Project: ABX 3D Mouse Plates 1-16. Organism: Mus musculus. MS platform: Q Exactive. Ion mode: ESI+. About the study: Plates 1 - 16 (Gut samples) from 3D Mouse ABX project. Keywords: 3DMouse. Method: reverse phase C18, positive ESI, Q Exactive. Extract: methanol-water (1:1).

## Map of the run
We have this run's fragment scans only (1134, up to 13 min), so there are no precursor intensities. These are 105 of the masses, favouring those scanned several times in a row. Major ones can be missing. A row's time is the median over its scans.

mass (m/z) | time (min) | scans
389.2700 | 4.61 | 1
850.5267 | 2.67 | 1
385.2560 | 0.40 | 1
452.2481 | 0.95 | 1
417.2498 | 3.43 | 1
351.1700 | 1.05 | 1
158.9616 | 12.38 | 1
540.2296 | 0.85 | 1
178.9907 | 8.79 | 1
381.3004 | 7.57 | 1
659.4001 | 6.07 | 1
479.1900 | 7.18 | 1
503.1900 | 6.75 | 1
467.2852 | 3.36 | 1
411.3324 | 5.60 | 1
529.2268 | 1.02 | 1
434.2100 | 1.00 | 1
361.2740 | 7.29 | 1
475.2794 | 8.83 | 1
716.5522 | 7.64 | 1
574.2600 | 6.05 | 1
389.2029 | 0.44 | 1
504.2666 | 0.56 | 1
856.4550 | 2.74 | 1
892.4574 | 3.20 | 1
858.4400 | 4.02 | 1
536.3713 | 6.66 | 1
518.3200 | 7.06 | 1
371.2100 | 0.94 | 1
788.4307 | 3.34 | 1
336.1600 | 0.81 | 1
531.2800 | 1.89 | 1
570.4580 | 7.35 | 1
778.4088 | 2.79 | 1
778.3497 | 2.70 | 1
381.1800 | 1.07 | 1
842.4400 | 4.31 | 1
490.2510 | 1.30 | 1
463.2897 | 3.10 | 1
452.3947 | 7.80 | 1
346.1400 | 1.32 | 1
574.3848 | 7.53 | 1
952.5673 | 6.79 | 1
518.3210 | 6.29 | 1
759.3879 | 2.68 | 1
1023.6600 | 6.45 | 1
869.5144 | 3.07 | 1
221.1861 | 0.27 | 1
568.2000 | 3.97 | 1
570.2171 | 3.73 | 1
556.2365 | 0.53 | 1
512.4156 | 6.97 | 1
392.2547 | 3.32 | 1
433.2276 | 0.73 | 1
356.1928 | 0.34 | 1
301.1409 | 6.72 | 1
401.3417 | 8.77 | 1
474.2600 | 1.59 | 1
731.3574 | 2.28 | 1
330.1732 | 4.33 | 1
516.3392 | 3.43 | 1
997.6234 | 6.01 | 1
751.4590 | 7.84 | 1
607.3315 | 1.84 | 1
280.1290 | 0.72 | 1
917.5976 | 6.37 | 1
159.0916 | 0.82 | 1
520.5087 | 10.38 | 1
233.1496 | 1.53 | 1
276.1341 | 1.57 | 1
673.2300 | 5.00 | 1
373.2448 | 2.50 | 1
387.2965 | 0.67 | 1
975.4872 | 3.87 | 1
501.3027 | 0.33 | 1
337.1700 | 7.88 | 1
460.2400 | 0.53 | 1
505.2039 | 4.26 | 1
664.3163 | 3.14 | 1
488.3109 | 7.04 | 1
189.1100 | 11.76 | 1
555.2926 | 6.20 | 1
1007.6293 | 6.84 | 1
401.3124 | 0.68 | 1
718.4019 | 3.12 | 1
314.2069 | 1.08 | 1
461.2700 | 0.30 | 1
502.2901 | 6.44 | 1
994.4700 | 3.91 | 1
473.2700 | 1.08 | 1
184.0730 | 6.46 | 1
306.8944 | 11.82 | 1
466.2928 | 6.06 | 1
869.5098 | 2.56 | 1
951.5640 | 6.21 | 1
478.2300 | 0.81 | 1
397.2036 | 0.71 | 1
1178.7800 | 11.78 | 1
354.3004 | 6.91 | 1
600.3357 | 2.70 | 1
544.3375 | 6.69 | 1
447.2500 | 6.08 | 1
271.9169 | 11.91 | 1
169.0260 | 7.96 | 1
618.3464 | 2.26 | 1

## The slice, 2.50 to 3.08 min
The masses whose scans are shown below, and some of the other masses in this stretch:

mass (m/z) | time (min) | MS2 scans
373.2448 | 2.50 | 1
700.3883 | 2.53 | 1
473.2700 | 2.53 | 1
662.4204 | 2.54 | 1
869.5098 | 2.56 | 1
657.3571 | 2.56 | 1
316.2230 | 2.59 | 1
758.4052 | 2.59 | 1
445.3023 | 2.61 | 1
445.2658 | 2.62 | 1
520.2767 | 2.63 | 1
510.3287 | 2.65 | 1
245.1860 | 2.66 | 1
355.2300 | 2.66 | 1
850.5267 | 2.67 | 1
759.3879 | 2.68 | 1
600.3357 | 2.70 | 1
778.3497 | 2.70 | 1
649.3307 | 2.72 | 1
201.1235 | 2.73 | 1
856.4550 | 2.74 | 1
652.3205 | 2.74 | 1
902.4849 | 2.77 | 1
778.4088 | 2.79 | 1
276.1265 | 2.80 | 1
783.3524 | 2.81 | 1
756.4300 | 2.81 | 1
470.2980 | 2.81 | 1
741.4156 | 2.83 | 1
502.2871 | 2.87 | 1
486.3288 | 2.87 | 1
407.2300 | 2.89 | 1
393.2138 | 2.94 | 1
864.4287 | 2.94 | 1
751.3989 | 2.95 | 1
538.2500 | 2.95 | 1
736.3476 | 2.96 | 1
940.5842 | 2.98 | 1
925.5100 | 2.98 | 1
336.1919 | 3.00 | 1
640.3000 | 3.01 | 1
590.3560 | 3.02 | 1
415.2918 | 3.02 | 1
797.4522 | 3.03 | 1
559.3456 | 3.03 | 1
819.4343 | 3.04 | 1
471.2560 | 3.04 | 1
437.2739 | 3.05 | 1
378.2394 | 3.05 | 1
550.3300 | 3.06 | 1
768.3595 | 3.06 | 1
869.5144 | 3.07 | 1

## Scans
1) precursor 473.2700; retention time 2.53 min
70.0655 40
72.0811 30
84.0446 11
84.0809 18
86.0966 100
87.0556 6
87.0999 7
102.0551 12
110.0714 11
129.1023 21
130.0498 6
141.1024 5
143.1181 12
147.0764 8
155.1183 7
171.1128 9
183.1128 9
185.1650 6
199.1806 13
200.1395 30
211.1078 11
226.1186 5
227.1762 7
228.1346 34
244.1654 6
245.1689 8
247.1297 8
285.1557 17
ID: Ion C20H37N6O7+, likely [M+H]+ of C20H36N6O7; structure open. A better scan would help confirm this. Estimated probability 0.76.
Peaks:
- 285.1557 = C12H21N4O4+
- 244.1654 = C11H22N3O3+
- 228.1346 = C10H18N3O3+
- 227.1762 = C12H23N2O2+
- 226.1186 = C10H16N3O3+
- 211.1078 = C10H15N2O3+
- 200.1395 = C9H18N3O2+
- 199.1806 = C11H23N2O+
- 185.1650 = C10H21N2O+
- 183.1128 = C9H15N2O2+
- 171.1128 = C8H15N2O2+
- 155.1183 = C8H15N2O+
- 147.0764 = C5H11N2O3+
- 143.1181 = C7H15N2O+
- 141.1024 = C7H13N2O+
- 130.0498 = C5H8NO3+
- 110.0714 = C5H8N3+
- 102.0551 = C4H8NO2+
- 87.0556 = C3H7N2O+
- 86.0966 = C5H12N+
- 84.0809 = C5H10N+
- 84.0446 = C4H6NO+
- 72.0811 = C4H10N+
- 70.0655 = C4H8N+

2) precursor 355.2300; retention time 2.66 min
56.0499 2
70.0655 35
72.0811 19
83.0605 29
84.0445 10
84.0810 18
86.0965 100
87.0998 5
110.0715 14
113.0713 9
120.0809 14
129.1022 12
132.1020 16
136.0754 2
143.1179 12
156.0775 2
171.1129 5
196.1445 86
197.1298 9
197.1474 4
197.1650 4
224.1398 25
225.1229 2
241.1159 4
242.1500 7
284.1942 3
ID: By mass alone: 171.1129 C8H15N2O2+, 143.1179 C7H15N2O+, 132.1020 C6H14NO2+, 120.0809 C8H10N+, 113.0713 C5H9N2O+, 110.0715 C5H8N3+, 86.0965 C5H12N+, 84.0810 C5H10N+, 84.0445 C4H6NO+, 83.0605 C4H7N2+, 72.0811 C4H10N+, 70.0655 C4H8N+. Possible markers: 86.0965 (leucine or isoleucine immonium), 84.0810 (lysine or pipecolate immonium), 70.0655 (proline immonium). Formula: undetermined. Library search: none.

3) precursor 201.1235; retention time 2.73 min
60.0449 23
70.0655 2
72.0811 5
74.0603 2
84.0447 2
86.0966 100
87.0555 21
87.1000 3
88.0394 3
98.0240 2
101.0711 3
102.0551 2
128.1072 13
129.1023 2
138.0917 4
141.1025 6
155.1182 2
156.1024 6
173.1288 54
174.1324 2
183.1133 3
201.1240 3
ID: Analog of Ser-Ile (CCC(C)C(NC(=O)C(N)CO)C(=O)O); mass difference -18.0106, -H2O. 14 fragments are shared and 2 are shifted. Ion formula C9H17N2O3+. The scaffold is a hypothesis.
Peaks:
- 201.1240 = precursor
- 183.1133 = C9H15N2O2+
- 173.1288 = C8H17N2O2+
- 155.1182 = C8H15N2O+
- 128.1072 = C7H14NO+
- 102.0551 = C4H8NO2+
- 88.0394 = C3H6NO2+
- 87.0555 = C3H7N2O+
- 86.0966 = C5H12N+
- 84.0447 = C4H6NO+
- 74.0603 = C3H8NO+
- 72.0811 = C4H10N+
- 70.0655 = C4H8N+
- 60.0449 = C2H6NO+

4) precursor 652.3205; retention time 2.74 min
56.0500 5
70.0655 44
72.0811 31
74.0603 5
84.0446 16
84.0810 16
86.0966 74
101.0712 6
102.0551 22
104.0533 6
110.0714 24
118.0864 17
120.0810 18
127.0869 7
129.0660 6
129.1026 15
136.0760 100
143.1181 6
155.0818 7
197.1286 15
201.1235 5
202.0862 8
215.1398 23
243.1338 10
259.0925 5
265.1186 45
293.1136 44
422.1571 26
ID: Ion C30H46N5O11+, likely [M+H]+ of C30H45N5O11; structure open. Estimated probability 0.95.
Peaks:
- 422.1571 = C19H24N3O8+
- 293.1136 = C14H17N2O5+
- 265.1186 = C13H17N2O4+
- 259.0925 = C10H15N2O6+
- 243.1338 = C11H19N2O4+
- 215.1398 = C10H19N2O3+
- 202.0862 = C12H12NO2+
- 201.1235 = C9H17N2O3+
- 197.1286 = C10H17N2O2+
- 155.0818 = C7H11N2O2+
- 143.1181 = C7H15N2O+
- 136.0760 = C8H10NO+
- 129.0660 = C5H9N2O2+
- 127.0869 = C6H11N2O+
- 120.0810 = C8H10N+
- 118.0864 = C5H12NO2+
- 110.0714 = C5H8N3+
- 102.0551 = C4H8NO2+
- 101.0712 = C4H9N2O+
- 86.0966 = C5H12N+
- 84.0810 = C5H10N+
- 84.0446 = C4H6NO+
- 74.0603 = C3H8NO+
- 72.0811 = C4H10N+
- 70.0655 = C4H8N+
- 56.0500 = C3H6N+

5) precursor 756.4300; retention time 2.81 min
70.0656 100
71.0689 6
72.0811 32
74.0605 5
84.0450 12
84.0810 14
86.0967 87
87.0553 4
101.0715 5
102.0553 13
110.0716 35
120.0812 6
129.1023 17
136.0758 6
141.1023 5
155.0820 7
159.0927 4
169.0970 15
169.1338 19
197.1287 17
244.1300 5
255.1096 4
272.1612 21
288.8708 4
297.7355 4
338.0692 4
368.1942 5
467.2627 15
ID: By mass alone: 169.1338 C9H17N2O+, 155.0820 C7H11N2O2+, 141.1023 C7H13N2O+, 136.0758 C8H10NO+, 120.0812 C8H10N+, 110.0716 C5H8N3+, 102.0553 C4H8NO2+, 86.0967 C5H12N+, 84.0810 C5H10N+, 84.0450 C4H6NO+, 74.0605 C3H8NO+, 72.0811 C4H10N+, 70.0656 C4H8N+. Possible markers: 110.0716 (histidine immonium), 86.0967 (leucine or isoleucine immonium), 70.0656 (proline immonium). Formula: undetermined. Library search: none.

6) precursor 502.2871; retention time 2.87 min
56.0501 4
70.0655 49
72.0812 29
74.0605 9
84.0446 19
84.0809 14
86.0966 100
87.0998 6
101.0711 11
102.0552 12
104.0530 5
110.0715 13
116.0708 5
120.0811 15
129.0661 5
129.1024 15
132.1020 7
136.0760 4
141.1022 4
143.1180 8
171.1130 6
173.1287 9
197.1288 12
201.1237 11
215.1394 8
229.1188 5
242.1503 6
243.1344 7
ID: Best ion formula, uncertain: C22H40N5O8+. Estimated probability 0.68.
Peaks:
- 243.1344 = C11H19N2O4+
- 242.1503 = C11H20N3O3+
- 229.1188 = C10H17N2O4+
- 215.1394 = C10H19N2O3+
- 201.1237 = C9H17N2O3+
- 197.1288 = C10H17N2O2+
- 173.1287 = C8H17N2O2+
- 171.1130 = C8H15N2O2+
- 143.1180 = C7H15N2O+
- 141.1022 = C7H13N2O+
- 136.0760 = C8H10NO+
- 132.1020 = C6H14NO2+
- 129.0661 = C5H9N2O2+
- 120.0811 = C8H10N+
- 116.0708 = C5H10NO2+
- 110.0715 = C5H8N3+
- 102.0552 = C4H8NO2+
- 101.0711 = C4H9N2O+
- 86.0966 = C5H12N+
- 84.0809 = C5H10N+
- 84.0446 = C4H6NO+
- 74.0605 = C3H8NO+
- 72.0812 = C4H10N+
- 70.0655 = C4H8N+
- 56.0501 = C3H6N+

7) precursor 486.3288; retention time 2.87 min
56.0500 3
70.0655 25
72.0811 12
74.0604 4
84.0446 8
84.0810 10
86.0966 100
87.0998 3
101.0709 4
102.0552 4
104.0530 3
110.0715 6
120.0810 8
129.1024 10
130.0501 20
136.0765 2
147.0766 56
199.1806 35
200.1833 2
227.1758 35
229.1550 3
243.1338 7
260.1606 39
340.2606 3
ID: Ion C23H44N5O6+, likely [M+H]+ of C23H43N5O6; structure open. Estimated probability 0.97.
Peaks:
- 260.1606 = C11H22N3O4+
- 243.1338 = C11H19N2O4+
- 227.1758 = C12H23N2O2+
- 199.1806 = C11H23N2O+
- 147.0766 = C5H11N2O3+
- 130.0501 = C5H8NO3+
- 120.0810 = C8H10N+
- 110.0715 = C5H8N3+
- 102.0552 = C4H8NO2+
- 86.0966 = C5H12N+
- 84.0810 = C5H10N+
- 84.0446 = C4H6NO+
- 72.0811 = C4H10N+
- 70.0655 = C4H8N+

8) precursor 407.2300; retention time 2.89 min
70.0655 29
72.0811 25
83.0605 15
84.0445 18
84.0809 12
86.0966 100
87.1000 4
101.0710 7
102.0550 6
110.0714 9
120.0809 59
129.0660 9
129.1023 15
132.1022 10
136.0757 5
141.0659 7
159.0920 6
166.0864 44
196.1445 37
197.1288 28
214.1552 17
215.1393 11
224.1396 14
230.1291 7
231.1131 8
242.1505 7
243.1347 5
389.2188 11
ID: Tentatively Gln-Leu-Phe, CC(C)CC(NC(=O)C(N)CCC(N)=O)C(=O)NC(Cc1ccccc1)C(=O)O or a related isomer (C20H30N4O5, [M+H]+). Estimated probability 0.52. Class: Polypeptides.
Peaks:
- 389.2188 = C20H29N4O4+
- 243.1347 = C11H19N2O4+
- 242.1505 = C11H20N3O3+
- 231.1131 = C13H15N2O2+
- 230.1291 = C13H16N3O+
- 224.1396 = C11H18N3O2+
- 215.1393 = C10H19N2O3+
- 214.1552 = C10H20N3O2+
- 197.1288 = C10H17N2O2+
- 196.1445 = C10H18N3O+
- 166.0864 = C9H12NO2+
- 159.0920 = C10H11N2+
- 141.0659 = C6H9N2O2+
- 136.0757 = C8H10NO+
- 132.1022 = C6H14NO2+
- 129.0660 = C5H9N2O2+
- 120.0809 = C8H10N+
- 110.0714 = C5H8N3+
- 102.0550 = C4H8NO2+
- 101.0710 = C4H9N2O+
- 86.0966 = C5H12N+
- 84.0809 = C5H10N+
- 84.0445 = C4H6NO+
- 83.0605 = C4H7N2+
- 72.0811 = C4H10N+
- 70.0655 = C4H8N+
Chance of each structure for C20H30N4O5 [M+H]+:
- 22% Gln-Leu-Phe, CC(C)CC(NC(=O)C(N)CCC(N)=O)C(=O)NC(Cc1ccccc1)C(=O)O
- 7% Gln-Ile-Phe, CCC(C)C(NC(=O)C(N)CCC(N)=O)C(=O)NC(Cc1ccccc1)C(=O)O
- 71% none of these

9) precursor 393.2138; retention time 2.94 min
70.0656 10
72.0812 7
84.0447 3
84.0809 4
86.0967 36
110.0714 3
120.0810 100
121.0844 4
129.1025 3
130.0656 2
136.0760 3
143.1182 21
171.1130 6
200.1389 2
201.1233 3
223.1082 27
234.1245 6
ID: Ion C19H29N4O5+, likely [M+H]+ of C19H28N4O5; structure open. Estimated probability 0.98. Class: Polypeptides.
Peaks:
- 234.1245 = C12H16N3O2+
- 223.1082 = C11H15N2O3+
- 171.1130 = C8H15N2O2+
- 143.1182 = C7H15N2O+
- 120.0810 = C8H10N+
- 86.0967 = C5H12N+
- 84.0809 = C5H10N+
- 72.0812 = C4H10N+
- 70.0656 = C4H8N+

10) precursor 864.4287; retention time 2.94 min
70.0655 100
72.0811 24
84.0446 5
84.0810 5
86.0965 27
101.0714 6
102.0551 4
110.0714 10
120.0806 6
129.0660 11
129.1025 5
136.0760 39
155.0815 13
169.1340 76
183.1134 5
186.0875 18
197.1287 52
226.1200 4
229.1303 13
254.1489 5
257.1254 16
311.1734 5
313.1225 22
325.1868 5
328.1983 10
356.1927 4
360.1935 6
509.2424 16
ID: By mass alone: 169.1340 C9H17N2O+, 155.0815 C7H11N2O2+, 136.0760 C8H10NO+, 129.0660 C5H9N2O2+, 120.0806 C8H10N+, 110.0714 C5H8N3+, 101.0714 C4H9N2O+, 86.0965 C5H12N+, 84.0810 C5H10N+, 84.0446 C4H6NO+, 72.0811 C4H10N+, 70.0655 C4H8N+. Possible markers: 136.0760 (tyrosine immonium), 86.0965 (leucine or isoleucine immonium), 70.0655 (proline immonium). Formula: undetermined. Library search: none.

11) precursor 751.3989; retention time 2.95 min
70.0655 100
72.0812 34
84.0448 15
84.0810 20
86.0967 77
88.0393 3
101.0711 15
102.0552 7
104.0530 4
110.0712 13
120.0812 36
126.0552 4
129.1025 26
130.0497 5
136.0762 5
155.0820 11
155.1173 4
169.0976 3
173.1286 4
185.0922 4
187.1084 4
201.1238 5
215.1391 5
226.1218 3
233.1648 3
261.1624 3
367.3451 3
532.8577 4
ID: By mass alone: 155.0820 C7H11N2O2+, 136.0762 C8H10NO+, 130.0497 C5H8NO3+, 120.0812 C8H10N+, 110.0712 C5H8N3+, 102.0552 C4H8NO2+, 101.0711 C4H9N2O+, 86.0967 C5H12N+, 84.0810 C5H10N+, 84.0448 C4H6NO+, 72.0812 C4H10N+, 70.0655 C4H8N+. Possible markers: 120.0812 (phenylalanine immonium), 86.0967 (leucine or isoleucine immonium), 84.0810 (lysine or pipecolate immonium). Formula: undetermined. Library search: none.

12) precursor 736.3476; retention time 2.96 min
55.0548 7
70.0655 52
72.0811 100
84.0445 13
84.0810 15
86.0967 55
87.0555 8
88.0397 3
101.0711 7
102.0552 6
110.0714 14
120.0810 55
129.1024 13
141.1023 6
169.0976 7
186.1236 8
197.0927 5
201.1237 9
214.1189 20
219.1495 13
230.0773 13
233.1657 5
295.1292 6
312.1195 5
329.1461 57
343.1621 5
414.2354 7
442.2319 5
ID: Ion C33H50N7O12+, likely [M+H]+ of C33H49N7O12; structure open. Estimated probability 0.71.
Peaks:
- 343.1621 = C14H23N4O6+
- 233.1657 = C14H21N2O+
- 230.0773 = C8H12N3O5+
- 219.1495 = C13H19N2O+
- 214.1189 = C9H16N3O3+
- 201.1237 = C9H17N2O3+
- 197.0927 = C9H13N2O3+
- 186.1236 = C8H16N3O2+
- 169.0976 = C8H13N2O2+
- 141.1023 = C7H13N2O+
- 120.0810 = C8H10N+
- 110.0714 = C5H8N3+
- 102.0552 = C4H8NO2+
- 101.0711 = C4H9N2O+
- 87.0555 = C3H7N2O+
- 86.0967 = C5H12N+
- 84.0810 = C5H10N+
- 84.0445 = C4H6NO+
- 72.0811 = C4H10N+
- 70.0655 = C4H8N+
- 55.0548 = C4H7+
Chance of each structure for C33H49N7O12 [M+H]+:
- 10% CCC(C)C(NC(=O)C(CC(=O)O)NC(=O)C(CC(N)=O)NC(=O)C(N)C(C)C)C(=O)NC(Cc1ccccc1)C(=O)NC(CCC(=O)O)C(=O)O (in silico)
- 90% none of these

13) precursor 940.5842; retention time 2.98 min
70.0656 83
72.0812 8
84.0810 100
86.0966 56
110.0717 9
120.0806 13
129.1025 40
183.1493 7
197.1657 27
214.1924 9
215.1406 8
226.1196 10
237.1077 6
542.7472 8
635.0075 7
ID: Ion C43H78N11O12+, likely [M+H]+ of C43H77N11O12; structure open. Estimated probability 0.72.
Peaks:
- 237.1077 = C8H17N2O6+
- 226.1196 = C10H16N3O3+
- 214.1924 = C11H24N3O+
- 197.1657 = C11H21N2O+
- 183.1493 = C10H19N2O+
- 120.0806 = C8H10N+
- 110.0717 = C5H8N3+
- 86.0966 = C5H12N+
- 84.0810 = C5H10N+
- 72.0812 = C4H10N+
- 70.0656 = C4H8N+

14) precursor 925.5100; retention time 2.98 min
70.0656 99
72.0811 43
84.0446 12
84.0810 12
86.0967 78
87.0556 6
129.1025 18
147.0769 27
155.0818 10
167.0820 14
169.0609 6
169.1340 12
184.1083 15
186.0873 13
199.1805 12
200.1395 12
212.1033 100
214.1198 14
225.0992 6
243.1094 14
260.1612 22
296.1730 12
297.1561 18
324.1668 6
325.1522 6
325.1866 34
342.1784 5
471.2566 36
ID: Best ion formula, uncertain: C40H77N8O12S2+. Another ion of the same compound would help confirm this. Estimated probability 0.67.
Peaks:
- 225.0992 = C9H13N4O3+
- 214.1198 = C9H16N3O3+
- 212.1033 = C9H14N3O3+
- 200.1395 = C9H18N3O2+
- 199.1805 = C11H23N2O+
- 186.0873 = C7H12N3O3+
- 184.1083 = C8H14N3O2+
- 169.1340 = C9H17N2O+
- 169.0609 = C7H9N2O3+
- 155.0818 = C7H11N2O2+
- 147.0769 = C5H11N2O3+
- 87.0556 = C3H7N2O+
- 86.0967 = C5H12N+
- 84.0810 = C5H10N+
- 84.0446 = C4H6NO+
- 72.0811 = C4H10N+
- 70.0656 = C4H8N+

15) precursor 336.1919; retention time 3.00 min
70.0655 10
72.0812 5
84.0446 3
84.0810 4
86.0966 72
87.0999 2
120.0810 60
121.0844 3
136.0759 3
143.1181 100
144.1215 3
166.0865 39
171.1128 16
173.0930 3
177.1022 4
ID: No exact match. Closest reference: Glu-Val-Phe, CC(C)C(NC(=O)C(N)CCC(=O)O)C(=O)NC(Cc1ccccc1)C(=O)O ([M+H]+ 394.1973), shifted by -58.0055 (-C2H2O2). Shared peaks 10, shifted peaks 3. Ion C17H26N3O4+, neutral C17H25N3O4. The link is tentative.
Peaks:
- 171.1128 = C8H15N2O2+
- 166.0865 = C9H12NO2+
- 143.1181 = C7H15N2O+
- 136.0759 = C8H10NO+
- 120.0810 = C8H10N+
- 86.0966 = C5H12N+
- 84.0810 = C5H10N+
- 84.0446 = C4H6NO+
- 72.0812 = C4H10N+
- 70.0655 = C4H8N+

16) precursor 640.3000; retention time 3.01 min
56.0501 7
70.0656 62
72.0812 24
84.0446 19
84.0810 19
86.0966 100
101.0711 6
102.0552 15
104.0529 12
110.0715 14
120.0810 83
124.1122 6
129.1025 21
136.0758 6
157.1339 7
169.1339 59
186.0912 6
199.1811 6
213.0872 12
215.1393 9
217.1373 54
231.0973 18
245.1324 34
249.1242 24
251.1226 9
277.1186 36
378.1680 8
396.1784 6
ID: Ion C29H46N5O9S+, likely [M+H]+ of C29H45N5O9S; structure open. Estimated probability 0.94.
Peaks:
- 277.1186 = C14H17N2O4+
- 249.1242 = C13H17N2O3+
- 231.0973 = C9H15N2O5+
- 217.1373 = C10H21N2OS+
- 215.1393 = C10H19N2O3+
- 213.0872 = C9H13N2O4+
- 199.1811 = C11H23N2O+
- 186.0912 = C12H12NO+
- 169.1339 = C9H17N2O+
- 157.1339 = C8H17N2O+
- 136.0758 = C8H10NO+
- 124.1122 = C8H14N+
- 120.0810 = C8H10N+
- 110.0715 = C5H8N3+
- 104.0529 = C4H10NS+
- 102.0552 = C4H8NO2+
- 101.0711 = C4H9N2O+
- 86.0966 = C5H12N+
- 84.0810 = C5H10N+
- 84.0446 = C4H6NO+
- 72.0812 = C4H10N+
- 70.0656 = C4H8N+
- 56.0501 = C3H6N+

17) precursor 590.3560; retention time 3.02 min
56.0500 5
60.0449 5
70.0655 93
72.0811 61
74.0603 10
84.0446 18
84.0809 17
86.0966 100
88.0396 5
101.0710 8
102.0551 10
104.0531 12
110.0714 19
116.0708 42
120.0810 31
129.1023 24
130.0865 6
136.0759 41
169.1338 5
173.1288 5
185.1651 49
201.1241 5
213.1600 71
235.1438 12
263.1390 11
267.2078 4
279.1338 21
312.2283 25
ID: Tentatively CC(C)CC(N)C(=O)NC(C(=O)NC(C(=O)NC(Cc1ccc(O)cc1)C(=O)N1CCCC1C(=O)O)C(C)C)C(C)C or a related isomer (C30H47N5O7, [M+H]+). Estimated probability 0.52.
Peaks:
- 312.2283 = C16H30N3O3+
- 279.1338 = C14H19N2O4+
- 267.2078 = C15H27N2O2+
- 263.1390 = C14H19N2O3+
- 235.1438 = C13H19N2O2+
- 213.1600 = C11H21N2O2+
- 201.1241 = C9H17N2O3+
- 185.1651 = C10H21N2O+
- 173.1288 = C8H17N2O2+
- 169.1338 = C9H17N2O+
- 136.0759 = C8H10NO+
- 130.0865 = C6H12NO2+
- 120.0810 = C8H10N+
- 116.0708 = C5H10NO2+
- 110.0714 = C5H8N3+
- 102.0551 = C4H8NO2+
- 101.0710 = C4H9N2O+
- 88.0396 = C3H6NO2+
- 86.0966 = C5H12N+
- 84.0809 = C5H10N+
- 84.0446 = C4H6NO+
- 74.0603 = C3H8NO+
- 72.0811 = C4H10N+
- 70.0655 = C4H8N+
- 60.0449 = C2H6NO+
- 56.0500 = C3H6N+
Chance of each structure for C30H47N5O7 [M+H]+:
- 40% CC(C)CC(N)C(=O)NC(C(=O)NC(C(=O)NC(Cc1ccc(O)cc1)C(=O)N1CCCC1C(=O)O)C(C)C)C(C)C
- 3% CC(C)CC(NC(=O)C(N)C(C)C)C(=O)NC(C(=O)NC(Cc1ccc(O)cc1)C(=O)N1CCCC1C(=O)O)C(C)C (in silico)
- 57% none of these

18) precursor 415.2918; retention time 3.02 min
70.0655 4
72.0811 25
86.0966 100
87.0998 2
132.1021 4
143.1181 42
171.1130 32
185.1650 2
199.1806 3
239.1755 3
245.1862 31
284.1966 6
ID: Tentatively CC(C)CC(NC(=O)C(CC(C)C)NC(=O)C(NC(=O)C(C)N)C(C)C)C(=O)O or a related isomer (C20H38N4O5, [M+H]+). Estimated probability 0.51. Class: Polypeptides.
Peaks:
- 284.1966 = C14H26N3O3+
- 245.1862 = C12H25N2O3+
- 171.1130 = C8H15N2O2+
- 143.1181 = C7H15N2O+
- 86.0966 = C5H12N+
- 72.0811 = C4H10N+

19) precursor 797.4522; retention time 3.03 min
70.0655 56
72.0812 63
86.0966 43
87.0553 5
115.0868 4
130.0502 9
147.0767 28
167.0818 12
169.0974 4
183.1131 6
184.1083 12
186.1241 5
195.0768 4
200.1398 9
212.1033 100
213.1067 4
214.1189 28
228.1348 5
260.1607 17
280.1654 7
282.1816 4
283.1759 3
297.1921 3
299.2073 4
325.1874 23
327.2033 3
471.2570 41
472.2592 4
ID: Ion C35H61N10O11+, likely [M+H]+ of C35H60N10O11; structure open. Estimated probability 0.77.
Peaks:
- 280.1654 = C14H22N3O3+
- 260.1607 = C11H22N3O4+
- 228.1348 = C10H18N3O3+
- 214.1189 = C9H16N3O3+
- 212.1033 = C9H14N3O3+
- 200.1398 = C9H18N3O2+
- 186.1241 = C8H16N3O2+
- 184.1083 = C8H14N3O2+
- 183.1131 = C9H15N2O2+
- 169.0974 = C8H13N2O2+
- 167.0818 = C8H11N2O2+
- 147.0767 = C5H11N2O3+
- 130.0502 = C5H8NO3+
- 87.0553 = C3H7N2O+
- 86.0966 = C5H12N+
- 72.0812 = C4H10N+
- 70.0655 = C4H8N+

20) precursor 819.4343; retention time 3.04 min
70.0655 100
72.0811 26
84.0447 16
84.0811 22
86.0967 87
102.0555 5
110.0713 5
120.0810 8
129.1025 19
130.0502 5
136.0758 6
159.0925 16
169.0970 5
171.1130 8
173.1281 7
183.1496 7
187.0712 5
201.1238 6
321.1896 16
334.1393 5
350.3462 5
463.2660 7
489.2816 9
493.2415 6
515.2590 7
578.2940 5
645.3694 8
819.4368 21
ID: Comes out with scan 19, and together they fit one molecule, C35H60N10O11, as [M+H]+ there and [M+Na]+ here. So this ion is probably C35H60N10NaO11+.
Peaks:
- 819.4368 = precursor
- 201.1238 = C9H17N2O3+
- 183.1496 = C10H19N2O+
- 173.1281 = C8H17N2O2+
- 171.1130 = C8H15N2O2+
- 169.0970 = C8H13N2O2+
- 159.0925 = C10H11N2+
- 136.0758 = C8H10NO+
- 130.0502 = C5H8NO3+
- 120.0810 = C8H10N+
- 110.0713 = C5H8N3+
- 102.0555 = C4H8NO2+
- 86.0967 = C5H12N+
- 84.0811 = C5H10N+
- 84.0447 = C4H6NO+
- 72.0811 = C4H10N+
- 70.0655 = C4H8N+

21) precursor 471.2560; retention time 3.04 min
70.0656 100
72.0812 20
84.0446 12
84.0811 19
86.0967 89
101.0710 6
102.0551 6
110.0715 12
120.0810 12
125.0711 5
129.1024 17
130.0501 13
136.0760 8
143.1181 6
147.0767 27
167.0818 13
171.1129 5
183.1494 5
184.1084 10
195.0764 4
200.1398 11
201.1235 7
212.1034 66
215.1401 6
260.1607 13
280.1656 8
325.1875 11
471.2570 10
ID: Ion C20H35N6O7+, likely [M+H]+ of C20H34N6O7; structure open. Estimated probability 0.99. Class: Polypeptides.
Peaks:
- 471.2570 = precursor
- 325.1875 = C15H25N4O4+
- 280.1656 = C14H22N3O3+
- 260.1607 = C11H22N3O4+
- 215.1401 = C10H19N2O3+
- 212.1034 = C9H14N3O3+
- 201.1235 = C9H17N2O3+
- 200.1398 = C9H18N3O2+
- 195.0764 = C9H11N2O3+
- 184.1084 = C8H14N3O2+
- 183.1494 = C10H19N2O+
- 171.1129 = C8H15N2O2+
- 167.0818 = C8H11N2O2+
- 147.0767 = C5H11N2O3+
- 143.1181 = C7H15N2O+
- 136.0760 = C8H10NO+
- 130.0501 = C5H8NO3+
- 125.0711 = C6H9N2O+
- 120.0810 = C8H10N+
- 110.0715 = C5H8N3+
- 102.0551 = C4H8NO2+
- 101.0710 = C4H9N2O+
- 86.0967 = C5H12N+
- 84.0811 = C5H10N+
- 84.0446 = C4H6NO+
- 72.0812 = C4H10N+
- 70.0656 = C4H8N+
Chance of each structure for C20H34N6O7 [M+H]+:
- 7% CCC(C)C(NC(=O)C(CC(N)=O)NC(=O)C1CCCN1)C(=O)NC(CCC(N)=O)C(=O)O (in silico)
- 4% CC(C)CC(NC(=O)C(CC(N)=O)NC(=O)C1CCCN1)C(=O)NC(CCC(N)=O)C(=O)O (in silico)
- 89% none of these

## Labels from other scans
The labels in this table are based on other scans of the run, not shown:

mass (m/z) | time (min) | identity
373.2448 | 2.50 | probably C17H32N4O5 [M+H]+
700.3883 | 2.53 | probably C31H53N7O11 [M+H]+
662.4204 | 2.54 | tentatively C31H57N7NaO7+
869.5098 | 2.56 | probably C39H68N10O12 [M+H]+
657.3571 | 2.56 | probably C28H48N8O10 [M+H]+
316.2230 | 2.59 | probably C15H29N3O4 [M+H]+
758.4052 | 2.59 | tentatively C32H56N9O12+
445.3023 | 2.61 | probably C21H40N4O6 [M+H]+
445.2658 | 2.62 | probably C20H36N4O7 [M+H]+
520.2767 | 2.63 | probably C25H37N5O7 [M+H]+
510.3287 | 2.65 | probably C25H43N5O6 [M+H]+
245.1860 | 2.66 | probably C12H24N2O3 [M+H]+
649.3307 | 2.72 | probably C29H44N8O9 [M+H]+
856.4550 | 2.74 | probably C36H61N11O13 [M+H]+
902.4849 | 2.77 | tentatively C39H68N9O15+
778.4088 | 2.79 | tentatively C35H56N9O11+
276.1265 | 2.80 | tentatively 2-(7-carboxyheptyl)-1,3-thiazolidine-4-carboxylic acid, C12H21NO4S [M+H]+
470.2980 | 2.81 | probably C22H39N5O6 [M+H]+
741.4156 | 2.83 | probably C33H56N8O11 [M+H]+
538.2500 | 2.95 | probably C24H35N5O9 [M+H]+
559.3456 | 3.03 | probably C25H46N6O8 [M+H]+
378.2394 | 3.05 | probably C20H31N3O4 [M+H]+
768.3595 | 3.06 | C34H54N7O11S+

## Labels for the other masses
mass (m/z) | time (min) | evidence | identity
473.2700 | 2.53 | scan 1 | probably C20H36N6O7 [M+H]+
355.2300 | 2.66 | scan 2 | unknown
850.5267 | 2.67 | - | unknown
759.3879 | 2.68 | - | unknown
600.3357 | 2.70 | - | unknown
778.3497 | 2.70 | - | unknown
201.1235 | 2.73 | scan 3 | C9H17N2O3+
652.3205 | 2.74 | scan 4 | probably C30H45N5O11 [M+H]+
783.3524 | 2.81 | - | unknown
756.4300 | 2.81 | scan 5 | unknown
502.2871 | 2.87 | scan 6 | tentatively C22H40N5O8+
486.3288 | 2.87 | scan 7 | probably C23H43N5O6 [M+H]+
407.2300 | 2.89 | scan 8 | tentatively Gln-Leu-Phe or an isomer, C20H30N4O5 [M+H]+
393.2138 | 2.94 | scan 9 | probably C19H28N4O5 [M+H]+
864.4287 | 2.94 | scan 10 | unknown
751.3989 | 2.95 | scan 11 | unknown
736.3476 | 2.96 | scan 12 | probably C33H49N7O12 [M+H]+
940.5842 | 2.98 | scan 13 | probably C43H77N11O12 [M+H]+
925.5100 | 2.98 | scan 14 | tentatively C40H77N8O12S2+
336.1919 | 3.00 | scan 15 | probably C17H25N3O4 [M+H]+
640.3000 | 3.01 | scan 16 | probably C29H45N5O9S [M+H]+
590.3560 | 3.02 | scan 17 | tentatively CC(C)CC(N)C(=O)NC(C(=O)NC(C(=O)NC(Cc1ccc(O)cc1)C(=O)N1CCCC1C(=O)O)C(C)C)C(C)C or an isomer, C30H47N5O7 [M+H]+
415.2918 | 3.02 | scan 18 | tentatively CC(C)CC(NC(=O)C(CC(C)C)NC(=O)C(NC(=O)C(C)N)C(C)C)C(=O)O or an isomer, C20H38N4O5 [M+H]+
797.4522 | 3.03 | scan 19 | probably C35H60N10O11 [M+H]+
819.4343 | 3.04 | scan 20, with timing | probably [M+Na]+ of the molecule that gives 797.4522 (C35H60N10O11)
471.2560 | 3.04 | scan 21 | probably C20H34N6O7 [M+H]+
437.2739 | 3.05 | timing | probably [M+Na]+ of the molecule that gives 415.2918 (C20H38N4O5)
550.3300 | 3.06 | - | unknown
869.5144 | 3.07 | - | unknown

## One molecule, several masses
- At 3.02 min, 2 masses probably come from one molecule, tentatively CC(C)CC(NC(=O)C(CC(C)C)NC(=O)C(NC(=O)C(C)N)C(C)C)C(=O)O or an isomer (C20H38N4O5): 415.2918 [M+H]+ and 437.2739 [M+Na]+.
- At 3.03 min, 2 masses probably come from one molecule, C35H60N10O11: 797.4522 [M+H]+ and 819.4343 [M+Na]+.